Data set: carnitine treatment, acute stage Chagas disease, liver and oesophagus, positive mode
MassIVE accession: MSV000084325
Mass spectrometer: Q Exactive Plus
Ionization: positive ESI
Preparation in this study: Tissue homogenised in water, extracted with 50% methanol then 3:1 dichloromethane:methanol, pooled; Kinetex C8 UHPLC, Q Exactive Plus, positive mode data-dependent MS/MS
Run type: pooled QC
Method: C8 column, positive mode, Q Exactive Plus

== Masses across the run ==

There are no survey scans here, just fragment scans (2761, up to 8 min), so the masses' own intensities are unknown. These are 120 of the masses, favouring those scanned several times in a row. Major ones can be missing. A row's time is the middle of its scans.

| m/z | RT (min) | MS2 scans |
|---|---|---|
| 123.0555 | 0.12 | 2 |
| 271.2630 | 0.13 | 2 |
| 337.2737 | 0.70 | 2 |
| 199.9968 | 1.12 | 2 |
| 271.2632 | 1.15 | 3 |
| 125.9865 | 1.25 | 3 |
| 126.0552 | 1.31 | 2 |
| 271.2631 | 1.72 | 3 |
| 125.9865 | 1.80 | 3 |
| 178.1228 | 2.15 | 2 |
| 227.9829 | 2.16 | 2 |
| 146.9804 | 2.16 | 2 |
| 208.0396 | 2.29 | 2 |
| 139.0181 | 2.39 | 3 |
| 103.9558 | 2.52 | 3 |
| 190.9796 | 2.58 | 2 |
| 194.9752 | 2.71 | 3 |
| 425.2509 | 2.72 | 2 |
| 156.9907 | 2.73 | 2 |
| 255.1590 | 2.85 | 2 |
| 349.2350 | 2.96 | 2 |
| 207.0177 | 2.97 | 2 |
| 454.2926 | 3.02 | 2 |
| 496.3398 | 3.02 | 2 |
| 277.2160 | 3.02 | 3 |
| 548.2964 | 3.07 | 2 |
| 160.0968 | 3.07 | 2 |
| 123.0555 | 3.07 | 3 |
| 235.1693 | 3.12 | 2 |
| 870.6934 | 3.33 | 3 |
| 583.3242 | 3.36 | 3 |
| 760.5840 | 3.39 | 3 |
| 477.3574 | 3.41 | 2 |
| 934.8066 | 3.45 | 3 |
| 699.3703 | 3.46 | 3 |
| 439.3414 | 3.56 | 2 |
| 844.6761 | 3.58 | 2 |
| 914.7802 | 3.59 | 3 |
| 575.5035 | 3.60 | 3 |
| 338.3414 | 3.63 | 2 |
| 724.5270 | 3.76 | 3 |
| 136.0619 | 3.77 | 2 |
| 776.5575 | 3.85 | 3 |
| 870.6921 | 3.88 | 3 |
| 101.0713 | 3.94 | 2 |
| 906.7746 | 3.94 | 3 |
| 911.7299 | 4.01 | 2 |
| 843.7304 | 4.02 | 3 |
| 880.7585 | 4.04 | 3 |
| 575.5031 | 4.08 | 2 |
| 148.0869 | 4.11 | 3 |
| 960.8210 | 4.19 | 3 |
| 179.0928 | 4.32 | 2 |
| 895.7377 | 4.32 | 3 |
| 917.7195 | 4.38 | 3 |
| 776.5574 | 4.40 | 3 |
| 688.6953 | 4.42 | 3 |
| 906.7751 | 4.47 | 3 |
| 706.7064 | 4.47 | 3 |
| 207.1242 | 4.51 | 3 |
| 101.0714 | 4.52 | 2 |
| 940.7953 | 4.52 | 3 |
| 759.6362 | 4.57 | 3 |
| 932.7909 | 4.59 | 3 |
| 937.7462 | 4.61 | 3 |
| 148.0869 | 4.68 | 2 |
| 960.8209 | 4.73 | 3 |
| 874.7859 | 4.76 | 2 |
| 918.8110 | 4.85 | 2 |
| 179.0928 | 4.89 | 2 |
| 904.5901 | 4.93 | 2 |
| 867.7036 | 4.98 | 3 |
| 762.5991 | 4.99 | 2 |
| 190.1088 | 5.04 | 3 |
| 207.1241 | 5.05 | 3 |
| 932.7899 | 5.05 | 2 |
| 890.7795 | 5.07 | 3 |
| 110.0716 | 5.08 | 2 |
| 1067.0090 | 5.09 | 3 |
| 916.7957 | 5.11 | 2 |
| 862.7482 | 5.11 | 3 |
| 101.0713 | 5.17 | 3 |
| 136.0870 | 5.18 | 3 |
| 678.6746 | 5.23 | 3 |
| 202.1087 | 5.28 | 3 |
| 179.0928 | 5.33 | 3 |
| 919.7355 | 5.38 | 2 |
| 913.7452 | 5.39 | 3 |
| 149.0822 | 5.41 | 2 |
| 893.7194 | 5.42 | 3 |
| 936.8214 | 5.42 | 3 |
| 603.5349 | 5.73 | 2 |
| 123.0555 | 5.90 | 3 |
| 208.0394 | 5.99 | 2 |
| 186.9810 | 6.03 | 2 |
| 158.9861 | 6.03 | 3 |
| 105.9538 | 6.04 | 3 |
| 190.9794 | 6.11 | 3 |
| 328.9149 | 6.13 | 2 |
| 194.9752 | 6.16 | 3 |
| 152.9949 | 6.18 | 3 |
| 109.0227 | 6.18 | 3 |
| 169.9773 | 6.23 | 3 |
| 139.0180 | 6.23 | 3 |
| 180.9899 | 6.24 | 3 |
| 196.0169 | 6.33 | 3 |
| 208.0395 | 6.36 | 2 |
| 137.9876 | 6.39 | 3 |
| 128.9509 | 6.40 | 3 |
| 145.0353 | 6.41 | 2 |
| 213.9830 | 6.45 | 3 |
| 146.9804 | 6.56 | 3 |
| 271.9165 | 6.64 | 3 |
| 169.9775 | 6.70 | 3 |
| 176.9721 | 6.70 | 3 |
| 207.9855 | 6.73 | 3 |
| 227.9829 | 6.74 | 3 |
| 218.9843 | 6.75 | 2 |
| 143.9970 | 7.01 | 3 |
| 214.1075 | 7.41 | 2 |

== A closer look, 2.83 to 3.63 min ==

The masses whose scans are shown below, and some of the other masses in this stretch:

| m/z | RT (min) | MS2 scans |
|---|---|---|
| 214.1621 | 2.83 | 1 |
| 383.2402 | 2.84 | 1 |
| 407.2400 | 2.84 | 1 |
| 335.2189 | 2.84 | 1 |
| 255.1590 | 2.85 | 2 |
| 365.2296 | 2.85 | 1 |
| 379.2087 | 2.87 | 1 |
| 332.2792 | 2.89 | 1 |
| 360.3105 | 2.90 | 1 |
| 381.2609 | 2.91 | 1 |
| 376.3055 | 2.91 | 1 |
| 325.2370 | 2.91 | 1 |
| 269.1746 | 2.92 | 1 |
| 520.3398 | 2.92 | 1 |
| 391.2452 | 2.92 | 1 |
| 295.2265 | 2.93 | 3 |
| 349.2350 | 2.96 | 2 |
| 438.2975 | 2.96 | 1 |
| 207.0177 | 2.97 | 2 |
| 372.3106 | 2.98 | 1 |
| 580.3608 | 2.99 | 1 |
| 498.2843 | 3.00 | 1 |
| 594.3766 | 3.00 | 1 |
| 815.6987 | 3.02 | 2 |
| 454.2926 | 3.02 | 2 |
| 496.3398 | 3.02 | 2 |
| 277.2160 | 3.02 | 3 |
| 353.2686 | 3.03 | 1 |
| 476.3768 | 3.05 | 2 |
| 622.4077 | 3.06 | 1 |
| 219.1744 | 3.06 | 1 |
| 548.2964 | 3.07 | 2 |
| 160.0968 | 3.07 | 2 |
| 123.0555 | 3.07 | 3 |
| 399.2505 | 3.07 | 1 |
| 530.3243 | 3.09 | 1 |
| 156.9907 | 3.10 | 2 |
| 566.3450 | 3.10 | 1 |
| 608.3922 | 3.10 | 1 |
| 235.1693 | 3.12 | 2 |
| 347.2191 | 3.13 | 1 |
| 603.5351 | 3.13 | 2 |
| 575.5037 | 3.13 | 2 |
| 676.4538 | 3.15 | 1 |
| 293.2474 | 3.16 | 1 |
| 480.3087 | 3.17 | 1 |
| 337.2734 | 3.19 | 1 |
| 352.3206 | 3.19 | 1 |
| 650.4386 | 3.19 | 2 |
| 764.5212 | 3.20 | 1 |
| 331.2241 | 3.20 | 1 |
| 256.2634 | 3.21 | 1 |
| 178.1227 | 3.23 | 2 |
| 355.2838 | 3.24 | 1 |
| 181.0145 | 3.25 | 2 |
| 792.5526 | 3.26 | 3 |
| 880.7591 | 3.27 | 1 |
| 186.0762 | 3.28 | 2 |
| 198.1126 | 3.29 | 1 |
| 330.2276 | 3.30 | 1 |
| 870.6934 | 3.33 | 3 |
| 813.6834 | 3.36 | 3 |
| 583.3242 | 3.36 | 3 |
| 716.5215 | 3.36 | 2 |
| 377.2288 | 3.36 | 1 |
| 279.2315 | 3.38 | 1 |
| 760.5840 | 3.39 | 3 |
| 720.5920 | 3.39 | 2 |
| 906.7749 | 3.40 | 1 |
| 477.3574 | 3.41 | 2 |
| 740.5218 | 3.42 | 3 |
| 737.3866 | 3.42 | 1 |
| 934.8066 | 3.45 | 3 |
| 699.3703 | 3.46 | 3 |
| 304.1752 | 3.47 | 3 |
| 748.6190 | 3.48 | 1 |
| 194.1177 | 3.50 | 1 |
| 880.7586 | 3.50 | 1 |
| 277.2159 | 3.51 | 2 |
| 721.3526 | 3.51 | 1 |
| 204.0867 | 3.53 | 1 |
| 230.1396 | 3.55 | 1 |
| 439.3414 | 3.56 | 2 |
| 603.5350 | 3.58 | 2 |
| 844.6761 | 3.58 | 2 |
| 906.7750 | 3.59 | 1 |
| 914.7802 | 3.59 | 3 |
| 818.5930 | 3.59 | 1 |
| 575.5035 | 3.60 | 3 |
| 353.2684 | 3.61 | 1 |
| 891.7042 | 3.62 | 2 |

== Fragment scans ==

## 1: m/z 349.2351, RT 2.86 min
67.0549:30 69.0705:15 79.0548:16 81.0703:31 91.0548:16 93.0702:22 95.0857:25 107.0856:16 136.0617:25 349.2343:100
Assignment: Small ions: 136.0617 C5H6N5+, 107.0856 C8H11+, 95.0857 C7H11+, 93.0702 C7H9+, 81.0703 C6H9+. Commonly read as 136.0617 (protonated adenine), though other structures fit. Formula: undetermined. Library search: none.

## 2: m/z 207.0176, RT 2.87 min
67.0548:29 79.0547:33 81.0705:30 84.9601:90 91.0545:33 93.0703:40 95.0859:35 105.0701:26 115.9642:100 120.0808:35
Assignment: Formula: undetermined. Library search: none.

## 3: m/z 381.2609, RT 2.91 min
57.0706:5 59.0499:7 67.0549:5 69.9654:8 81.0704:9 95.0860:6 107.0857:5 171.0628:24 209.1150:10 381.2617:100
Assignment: Assigned product ions: 209.1150 C10H18NaO3+, 171.0628 C6H12NaO4+, 81.0704 C6H9+. Ion formula probably C20H38NaO5+.

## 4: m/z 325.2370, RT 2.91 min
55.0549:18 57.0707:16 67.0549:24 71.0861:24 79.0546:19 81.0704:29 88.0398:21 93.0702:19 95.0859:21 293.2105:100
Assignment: Mass differences fit CH4O to 293.2105. Ion formula C19H33O4+; adduct and structure open.

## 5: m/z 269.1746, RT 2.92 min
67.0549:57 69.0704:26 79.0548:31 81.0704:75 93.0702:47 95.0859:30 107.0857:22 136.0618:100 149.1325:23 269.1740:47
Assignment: Assigned ions: 81.0704 C6H9+, 67.0549 C5H7+. Ion formula C15H25O4+; adduct and structure open.

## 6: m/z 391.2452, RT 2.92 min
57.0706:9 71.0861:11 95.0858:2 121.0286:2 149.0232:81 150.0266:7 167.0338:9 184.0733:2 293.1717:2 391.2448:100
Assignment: Ion C21H36NaO5+, likely [M+Na]+ of C21H36O5; structure open. This scan alone may not settle the call.

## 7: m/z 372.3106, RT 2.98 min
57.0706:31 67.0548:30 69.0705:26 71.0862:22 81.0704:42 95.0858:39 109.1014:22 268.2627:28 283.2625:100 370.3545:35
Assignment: Fragments: 95.0858 C7H11+, 81.0704 C6H9+, 71.0862 C5H11+, 69.0705 C5H9+, 67.0548 C5H7+, 57.0706 C4H9+. Ion formula C21H42NO4+; adduct and structure open.

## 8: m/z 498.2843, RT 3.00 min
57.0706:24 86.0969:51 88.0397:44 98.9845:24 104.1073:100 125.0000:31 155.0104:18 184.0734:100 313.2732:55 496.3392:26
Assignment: A weak lead: LPS 16:0, C22H44NO9P, [M+H]+.

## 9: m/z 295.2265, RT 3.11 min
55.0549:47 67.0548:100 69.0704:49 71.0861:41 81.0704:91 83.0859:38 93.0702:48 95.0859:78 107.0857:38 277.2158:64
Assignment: Mass differences fit H2O to 277.2158. Ion C18H31O3+, likely [M+H]+ of C18H30O3; structure open. Class: Fatty Acyls.

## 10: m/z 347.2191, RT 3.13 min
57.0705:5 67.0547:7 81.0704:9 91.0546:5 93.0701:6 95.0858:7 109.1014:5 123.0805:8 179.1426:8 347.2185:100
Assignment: Assigned product ions: 179.1426 C12H19O+, 123.0805 C8H11O+, 95.0858 C7H11+, 81.0704 C6H9+. Ion C19H32NaO4+, likely [M+Na]+ of C19H32O4; structure open.

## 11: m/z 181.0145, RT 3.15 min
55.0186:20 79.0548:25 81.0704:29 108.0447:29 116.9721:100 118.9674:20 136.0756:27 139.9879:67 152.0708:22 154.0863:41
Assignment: Formula: undetermined. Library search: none.

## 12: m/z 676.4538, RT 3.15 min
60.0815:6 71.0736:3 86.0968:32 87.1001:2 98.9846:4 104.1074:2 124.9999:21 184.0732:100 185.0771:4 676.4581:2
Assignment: Ion formula probably C35H67NO9P+.

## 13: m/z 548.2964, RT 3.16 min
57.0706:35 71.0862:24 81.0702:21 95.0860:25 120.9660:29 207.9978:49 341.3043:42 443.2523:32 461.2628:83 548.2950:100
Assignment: Ion formula C24H48NNaO9P+; adduct and structure open. Class: Glycerophospholipids.

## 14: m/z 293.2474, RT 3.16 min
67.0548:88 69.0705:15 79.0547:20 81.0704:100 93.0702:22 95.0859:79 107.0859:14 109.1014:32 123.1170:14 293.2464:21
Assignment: Assigned product ions: 109.1014 C8H13+, 95.0859 C7H11+, 81.0704 C6H9+, 67.0548 C5H7+. A weak lead: FA 18:3 methyl ester, C19H32O2, [M+H]+.

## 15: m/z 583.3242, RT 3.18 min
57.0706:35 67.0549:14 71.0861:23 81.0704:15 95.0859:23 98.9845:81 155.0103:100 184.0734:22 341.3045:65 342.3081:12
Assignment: Probably LPI 18:0, C27H53O12P, as [M+H-H2O]+.

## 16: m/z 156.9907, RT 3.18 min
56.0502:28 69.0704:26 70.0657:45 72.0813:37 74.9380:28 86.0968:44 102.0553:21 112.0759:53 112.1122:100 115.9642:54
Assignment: Formula: undetermined. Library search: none.

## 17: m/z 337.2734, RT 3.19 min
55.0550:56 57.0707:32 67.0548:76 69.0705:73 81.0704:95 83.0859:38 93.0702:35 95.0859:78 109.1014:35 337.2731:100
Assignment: Fragments: 95.0859 C7H11+, 81.0704 C6H9+, 69.0705 C5H9+, 67.0548 C5H7+. A weak lead: MG 18:2, C21H38O4, [M+H-H2O]+.

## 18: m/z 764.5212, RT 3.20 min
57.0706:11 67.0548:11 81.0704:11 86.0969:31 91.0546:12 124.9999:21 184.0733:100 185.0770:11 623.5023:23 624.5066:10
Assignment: Mass differences fit C2H8NO4P to 623.5023. Assigned ions: 184.0733 C5H15NO4P+, 124.9999 C2H6O4P+, 91.0546 C7H7+, 86.0969 C5H12N+, 81.0704 C6H9+, 67.0548 C5H7+. Ion formula probably C43H75NO8P+. Class: Glycerophospholipids.

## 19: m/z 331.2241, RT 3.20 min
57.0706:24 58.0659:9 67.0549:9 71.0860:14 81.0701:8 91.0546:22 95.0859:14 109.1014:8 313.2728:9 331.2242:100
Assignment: A weak lead: FA 18:3;O methyl ester, C19H32O3, [M+Na]+. Another ion of the same compound would help confirm this.

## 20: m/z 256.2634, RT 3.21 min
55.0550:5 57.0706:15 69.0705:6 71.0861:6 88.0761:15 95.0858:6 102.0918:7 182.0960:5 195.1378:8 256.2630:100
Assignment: [M+H]+ of C16H33NO; probably Palmitamide, CCCCCCCCCCCCCCCC(N)=O or a near isomer.

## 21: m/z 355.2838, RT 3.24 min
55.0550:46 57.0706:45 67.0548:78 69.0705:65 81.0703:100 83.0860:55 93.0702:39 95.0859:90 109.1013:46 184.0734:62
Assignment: Small ions: 95.0859 C7H11+, 83.0860 C6H11+, 81.0703 C6H9+, 69.0705 C5H9+, 67.0548 C5H7+. Formula: undetermined. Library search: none.

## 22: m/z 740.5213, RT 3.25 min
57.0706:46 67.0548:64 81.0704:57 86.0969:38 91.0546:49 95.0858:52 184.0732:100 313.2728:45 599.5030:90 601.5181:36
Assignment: Fragment formulas: 599.5030 C39H67O4+, 184.0732 C5H15NO4P+, 67.0548 C5H7+. Ion formula C41H75NO8P+; adduct and structure open. Class: Glycerophospholipids.

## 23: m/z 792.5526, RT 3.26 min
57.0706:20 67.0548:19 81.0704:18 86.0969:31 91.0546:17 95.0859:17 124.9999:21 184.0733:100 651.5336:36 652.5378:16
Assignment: Mass differences fit C2H8NO4P to 651.5336. Ion formula probably C45H79NO8P+.

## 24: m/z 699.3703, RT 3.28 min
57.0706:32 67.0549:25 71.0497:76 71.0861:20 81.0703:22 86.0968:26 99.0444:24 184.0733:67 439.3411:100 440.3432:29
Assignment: Small ions: 99.0444 C5H7O2+, 86.0968 C5H12N+, 81.0703 C6H9+, 71.0497 C4H7O+, 67.0549 C5H7+. Formula: undetermined. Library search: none.

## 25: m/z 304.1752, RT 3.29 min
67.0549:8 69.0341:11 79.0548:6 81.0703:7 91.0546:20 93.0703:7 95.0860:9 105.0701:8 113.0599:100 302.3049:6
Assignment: Fragments: 113.0599 C6H9O2+, 95.0860 C7H11+, 91.0546 C7H7+, 69.0341 C4H5O+. [M+NH4]+ of C14H22O6; a weak lead is C=C(C)C(=O)OCCOCCOCCOC(=O)C(=C)C or something close to it. Class: Carboxylic acids and derivatives.
Chance of each structure for C14H22O6 [M+NH4]+: C=C(C)C(=O)OCCOCCOCCOC(=O)C(=C)C (0.40) | not listed (0.60)

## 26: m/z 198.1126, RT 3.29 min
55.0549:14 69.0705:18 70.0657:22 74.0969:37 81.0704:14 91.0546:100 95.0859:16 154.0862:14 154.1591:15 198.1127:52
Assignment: Peaks explained: 91.0546 C7H7+, 74.0969 C4H12N+, 70.0657 C4H8N+. Ion formula C10H16NO3+; adduct and structure open.

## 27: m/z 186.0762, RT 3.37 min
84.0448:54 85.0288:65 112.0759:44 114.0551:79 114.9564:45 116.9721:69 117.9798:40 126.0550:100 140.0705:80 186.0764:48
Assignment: Ion formula C8H12NO4+; adduct and structure open.

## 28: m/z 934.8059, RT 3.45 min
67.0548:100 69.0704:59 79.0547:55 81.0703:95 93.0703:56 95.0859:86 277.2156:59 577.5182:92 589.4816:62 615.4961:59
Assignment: Small ions: 95.0859 C7H11+, 93.0703 C7H9+, 81.0703 C6H9+, 69.0704 C5H9+, 67.0548 C5H7+. Formula: undetermined. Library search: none.

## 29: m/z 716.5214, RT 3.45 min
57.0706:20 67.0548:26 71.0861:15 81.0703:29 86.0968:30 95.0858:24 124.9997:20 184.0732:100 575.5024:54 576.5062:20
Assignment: Ion formula C39H75NO8P+; adduct and structure open. Class: Glycerophospholipids.

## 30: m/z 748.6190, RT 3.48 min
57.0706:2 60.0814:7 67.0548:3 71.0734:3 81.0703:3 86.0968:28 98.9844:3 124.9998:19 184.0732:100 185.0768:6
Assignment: ether phosphatidylcholine; PC O-34:0; C42H86NO7P; [M+H]+. Sum composition; the individual chains are not resolved.

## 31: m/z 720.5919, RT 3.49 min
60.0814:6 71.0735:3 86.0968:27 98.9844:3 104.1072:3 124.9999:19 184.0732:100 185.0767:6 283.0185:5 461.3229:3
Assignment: Assigned product ions: 184.0732 C5H15NO4P+, 124.9999 C2H6O4P+, 86.0968 C5H12N+. [M+H]+ of PC O-32:0, C40H82NO7P (rule-based lipid annotation). Sum composition; the individual chains are not resolved.

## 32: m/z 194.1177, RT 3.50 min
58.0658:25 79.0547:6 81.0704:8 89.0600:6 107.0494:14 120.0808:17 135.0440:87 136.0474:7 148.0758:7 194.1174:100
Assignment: Ion formula C11H16NO2+; adduct and structure open.

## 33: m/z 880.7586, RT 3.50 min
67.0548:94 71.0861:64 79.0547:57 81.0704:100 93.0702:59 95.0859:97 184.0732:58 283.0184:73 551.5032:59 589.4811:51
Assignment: Small ions: 95.0859 C7H11+, 93.0702 C7H9+, 81.0704 C6H9+, 71.0861 C5H11+, 67.0548 C5H7+. Formula: undetermined. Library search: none.

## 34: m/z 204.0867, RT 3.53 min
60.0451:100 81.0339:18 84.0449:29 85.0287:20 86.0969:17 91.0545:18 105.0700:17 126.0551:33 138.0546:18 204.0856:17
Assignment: Assigned product ions: 126.0551 C6H8NO2+, 84.0449 C4H6NO+, 60.0451 C2H6NO+. Ion formula C8H14NO5+; adduct and structure open.
Chance of each structure for C8H15NO6 [M+H-H2O]+: N-Acetyl-glucopyranosylamine, CC(=O)NC1OC(CO)C(O)C(O)C1O (0.07) | N-acetylglucosamine, CC(=O)NC1C(O)OC(CO)C(O)C1O (0.03) | not listed (0.90)

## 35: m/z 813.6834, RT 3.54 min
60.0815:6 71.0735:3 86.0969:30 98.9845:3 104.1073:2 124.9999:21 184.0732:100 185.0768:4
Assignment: Lipid: SM 42:2;O2 (C47H93N2O6P, [M+H]+). Only the total of carbons and double bonds is known.

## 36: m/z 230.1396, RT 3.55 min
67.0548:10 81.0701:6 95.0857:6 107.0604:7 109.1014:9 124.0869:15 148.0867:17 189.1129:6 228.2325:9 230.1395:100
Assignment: Ion formula C12H16N5+; adduct and structure open. Another ion of the same compound would help confirm this.

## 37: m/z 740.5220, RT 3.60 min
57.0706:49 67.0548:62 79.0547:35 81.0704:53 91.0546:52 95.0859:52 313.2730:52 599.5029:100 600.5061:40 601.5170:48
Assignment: Ion formula C41H75NO8P+; adduct and structure open. Class: Glycerophospholipids.

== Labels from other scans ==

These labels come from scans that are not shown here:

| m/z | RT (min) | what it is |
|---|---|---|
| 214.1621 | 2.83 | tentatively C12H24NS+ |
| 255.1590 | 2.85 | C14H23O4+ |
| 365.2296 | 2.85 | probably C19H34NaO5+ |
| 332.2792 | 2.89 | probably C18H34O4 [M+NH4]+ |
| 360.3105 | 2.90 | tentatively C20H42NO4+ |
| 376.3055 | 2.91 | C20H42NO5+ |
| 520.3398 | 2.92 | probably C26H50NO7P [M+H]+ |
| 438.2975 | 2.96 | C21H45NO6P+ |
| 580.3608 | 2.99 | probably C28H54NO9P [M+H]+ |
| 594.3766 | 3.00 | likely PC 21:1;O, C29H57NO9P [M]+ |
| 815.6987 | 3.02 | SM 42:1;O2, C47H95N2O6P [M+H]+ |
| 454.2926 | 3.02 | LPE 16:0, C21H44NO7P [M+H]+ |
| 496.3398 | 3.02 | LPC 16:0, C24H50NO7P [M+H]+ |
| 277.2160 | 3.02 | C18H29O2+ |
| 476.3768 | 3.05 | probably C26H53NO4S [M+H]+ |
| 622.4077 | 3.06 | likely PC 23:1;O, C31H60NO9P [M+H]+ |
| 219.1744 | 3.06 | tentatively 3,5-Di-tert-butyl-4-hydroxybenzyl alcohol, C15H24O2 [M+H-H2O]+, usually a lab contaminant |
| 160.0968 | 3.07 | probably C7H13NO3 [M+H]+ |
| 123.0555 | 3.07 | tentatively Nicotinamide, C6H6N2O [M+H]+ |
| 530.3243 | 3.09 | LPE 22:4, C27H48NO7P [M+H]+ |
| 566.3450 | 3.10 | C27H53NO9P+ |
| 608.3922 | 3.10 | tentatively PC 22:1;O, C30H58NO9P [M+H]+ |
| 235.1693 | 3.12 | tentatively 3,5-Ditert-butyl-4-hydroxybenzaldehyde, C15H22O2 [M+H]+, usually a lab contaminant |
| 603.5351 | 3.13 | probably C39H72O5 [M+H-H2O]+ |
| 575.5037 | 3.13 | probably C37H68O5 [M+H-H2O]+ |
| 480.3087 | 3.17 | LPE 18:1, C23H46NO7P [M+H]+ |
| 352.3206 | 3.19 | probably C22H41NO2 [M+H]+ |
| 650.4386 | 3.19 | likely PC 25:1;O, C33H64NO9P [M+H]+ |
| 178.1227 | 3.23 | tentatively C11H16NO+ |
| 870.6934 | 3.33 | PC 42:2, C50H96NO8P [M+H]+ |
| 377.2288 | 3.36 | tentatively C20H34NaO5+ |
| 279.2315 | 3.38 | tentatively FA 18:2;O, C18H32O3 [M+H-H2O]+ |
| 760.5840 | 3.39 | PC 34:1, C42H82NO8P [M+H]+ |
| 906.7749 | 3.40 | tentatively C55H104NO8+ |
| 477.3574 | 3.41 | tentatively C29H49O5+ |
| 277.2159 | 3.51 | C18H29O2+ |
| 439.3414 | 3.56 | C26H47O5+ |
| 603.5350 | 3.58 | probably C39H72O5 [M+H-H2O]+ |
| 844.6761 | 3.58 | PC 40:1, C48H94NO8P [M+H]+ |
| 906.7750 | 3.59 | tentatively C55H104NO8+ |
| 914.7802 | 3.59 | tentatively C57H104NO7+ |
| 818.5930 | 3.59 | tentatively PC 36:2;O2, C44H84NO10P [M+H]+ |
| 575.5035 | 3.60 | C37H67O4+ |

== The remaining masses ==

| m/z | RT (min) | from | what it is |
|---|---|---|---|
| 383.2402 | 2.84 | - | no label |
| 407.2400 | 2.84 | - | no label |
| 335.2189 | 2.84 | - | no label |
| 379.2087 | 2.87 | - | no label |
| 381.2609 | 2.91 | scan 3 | tentatively C20H38NaO5+ |
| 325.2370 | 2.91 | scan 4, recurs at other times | C19H33O4+ (perhaps background, or a peak's tail) |
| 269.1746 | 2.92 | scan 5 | C15H25O4+ |
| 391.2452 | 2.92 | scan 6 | probably C21H36O5 [M+Na]+ |
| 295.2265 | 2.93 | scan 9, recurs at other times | probably C18H30O3 [M+H]+ (perhaps background, or a peak's tail) |
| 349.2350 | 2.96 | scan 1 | no label |
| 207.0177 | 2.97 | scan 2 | no label |
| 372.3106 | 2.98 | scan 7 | C21H42NO4+ |
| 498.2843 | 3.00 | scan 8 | tentatively LPS 16:0, C22H44NO9P [M+H]+ |
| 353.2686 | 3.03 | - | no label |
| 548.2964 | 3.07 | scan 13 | C24H48NNaO9P+ |
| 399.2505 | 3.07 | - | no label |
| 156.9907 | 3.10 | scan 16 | no label |
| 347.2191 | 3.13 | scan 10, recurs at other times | probably C19H32O4 [M+Na]+ (perhaps background, or a peak's tail) |
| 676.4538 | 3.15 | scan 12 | tentatively C35H67NO9P+ |
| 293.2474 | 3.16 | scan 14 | tentatively FA 18:3 methyl ester, C19H32O2 [M+H]+ |
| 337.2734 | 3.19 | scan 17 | tentatively MG 18:2, C21H38O4 [M+H-H2O]+ |
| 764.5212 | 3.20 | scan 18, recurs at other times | tentatively C43H75NO8P+ (perhaps background, or a peak's tail) |
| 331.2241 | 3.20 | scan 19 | tentatively FA 18:3;O methyl ester, C19H32O3 [M+Na]+ |
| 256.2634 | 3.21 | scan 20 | likely Palmitamide or an isomer, C16H33NO [M+H]+, usually a lab contaminant |
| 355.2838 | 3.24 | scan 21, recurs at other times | no label (perhaps background, or a peak's tail) |
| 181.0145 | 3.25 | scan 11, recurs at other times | no label (perhaps background, or a peak's tail) |
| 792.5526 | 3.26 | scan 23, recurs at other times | tentatively C45H79NO8P+ (perhaps background, or a peak's tail) |
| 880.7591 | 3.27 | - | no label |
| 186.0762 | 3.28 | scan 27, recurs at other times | C8H12NO4+ (perhaps background, or a peak's tail) |
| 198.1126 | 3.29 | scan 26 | C10H16NO3+ |
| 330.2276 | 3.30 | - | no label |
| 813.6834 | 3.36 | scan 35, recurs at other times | SM 42:2;O2, C47H93N2O6P [M+H]+ (perhaps background, or a peak's tail) |
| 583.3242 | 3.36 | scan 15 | likely LPI 18:0, C27H53O12P [M+H-H2O]+ |
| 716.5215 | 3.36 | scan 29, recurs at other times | C39H75NO8P+ (perhaps background, or a peak's tail) |
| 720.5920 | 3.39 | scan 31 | PC O-32:0, C40H82NO7P [M+H]+ |
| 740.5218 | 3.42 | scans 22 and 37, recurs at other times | C41H75NO8P+ (perhaps background, or a peak's tail) |
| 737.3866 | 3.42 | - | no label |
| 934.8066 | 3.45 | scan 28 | no label |
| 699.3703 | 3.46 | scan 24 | no label |
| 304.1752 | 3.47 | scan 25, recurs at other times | tentatively C=C(C)C(=O)OCCOCCOCCOC(=O)C(=C)C or an isomer, C14H22O6 [M+NH4]+, usually a lab contaminant (perhaps background, or a peak's tail) |
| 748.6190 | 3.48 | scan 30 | PC O-34:0, C42H86NO7P [M+H]+ |
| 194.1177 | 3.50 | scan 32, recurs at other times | C11H16NO2+ (perhaps background, or a peak's tail) |
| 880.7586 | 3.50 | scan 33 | no label |
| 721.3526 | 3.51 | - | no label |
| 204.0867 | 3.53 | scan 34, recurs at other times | C8H14NO5+ (perhaps background, or a peak's tail) |
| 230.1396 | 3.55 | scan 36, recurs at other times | probably C12H16N5+ (perhaps background, or a peak's tail) |
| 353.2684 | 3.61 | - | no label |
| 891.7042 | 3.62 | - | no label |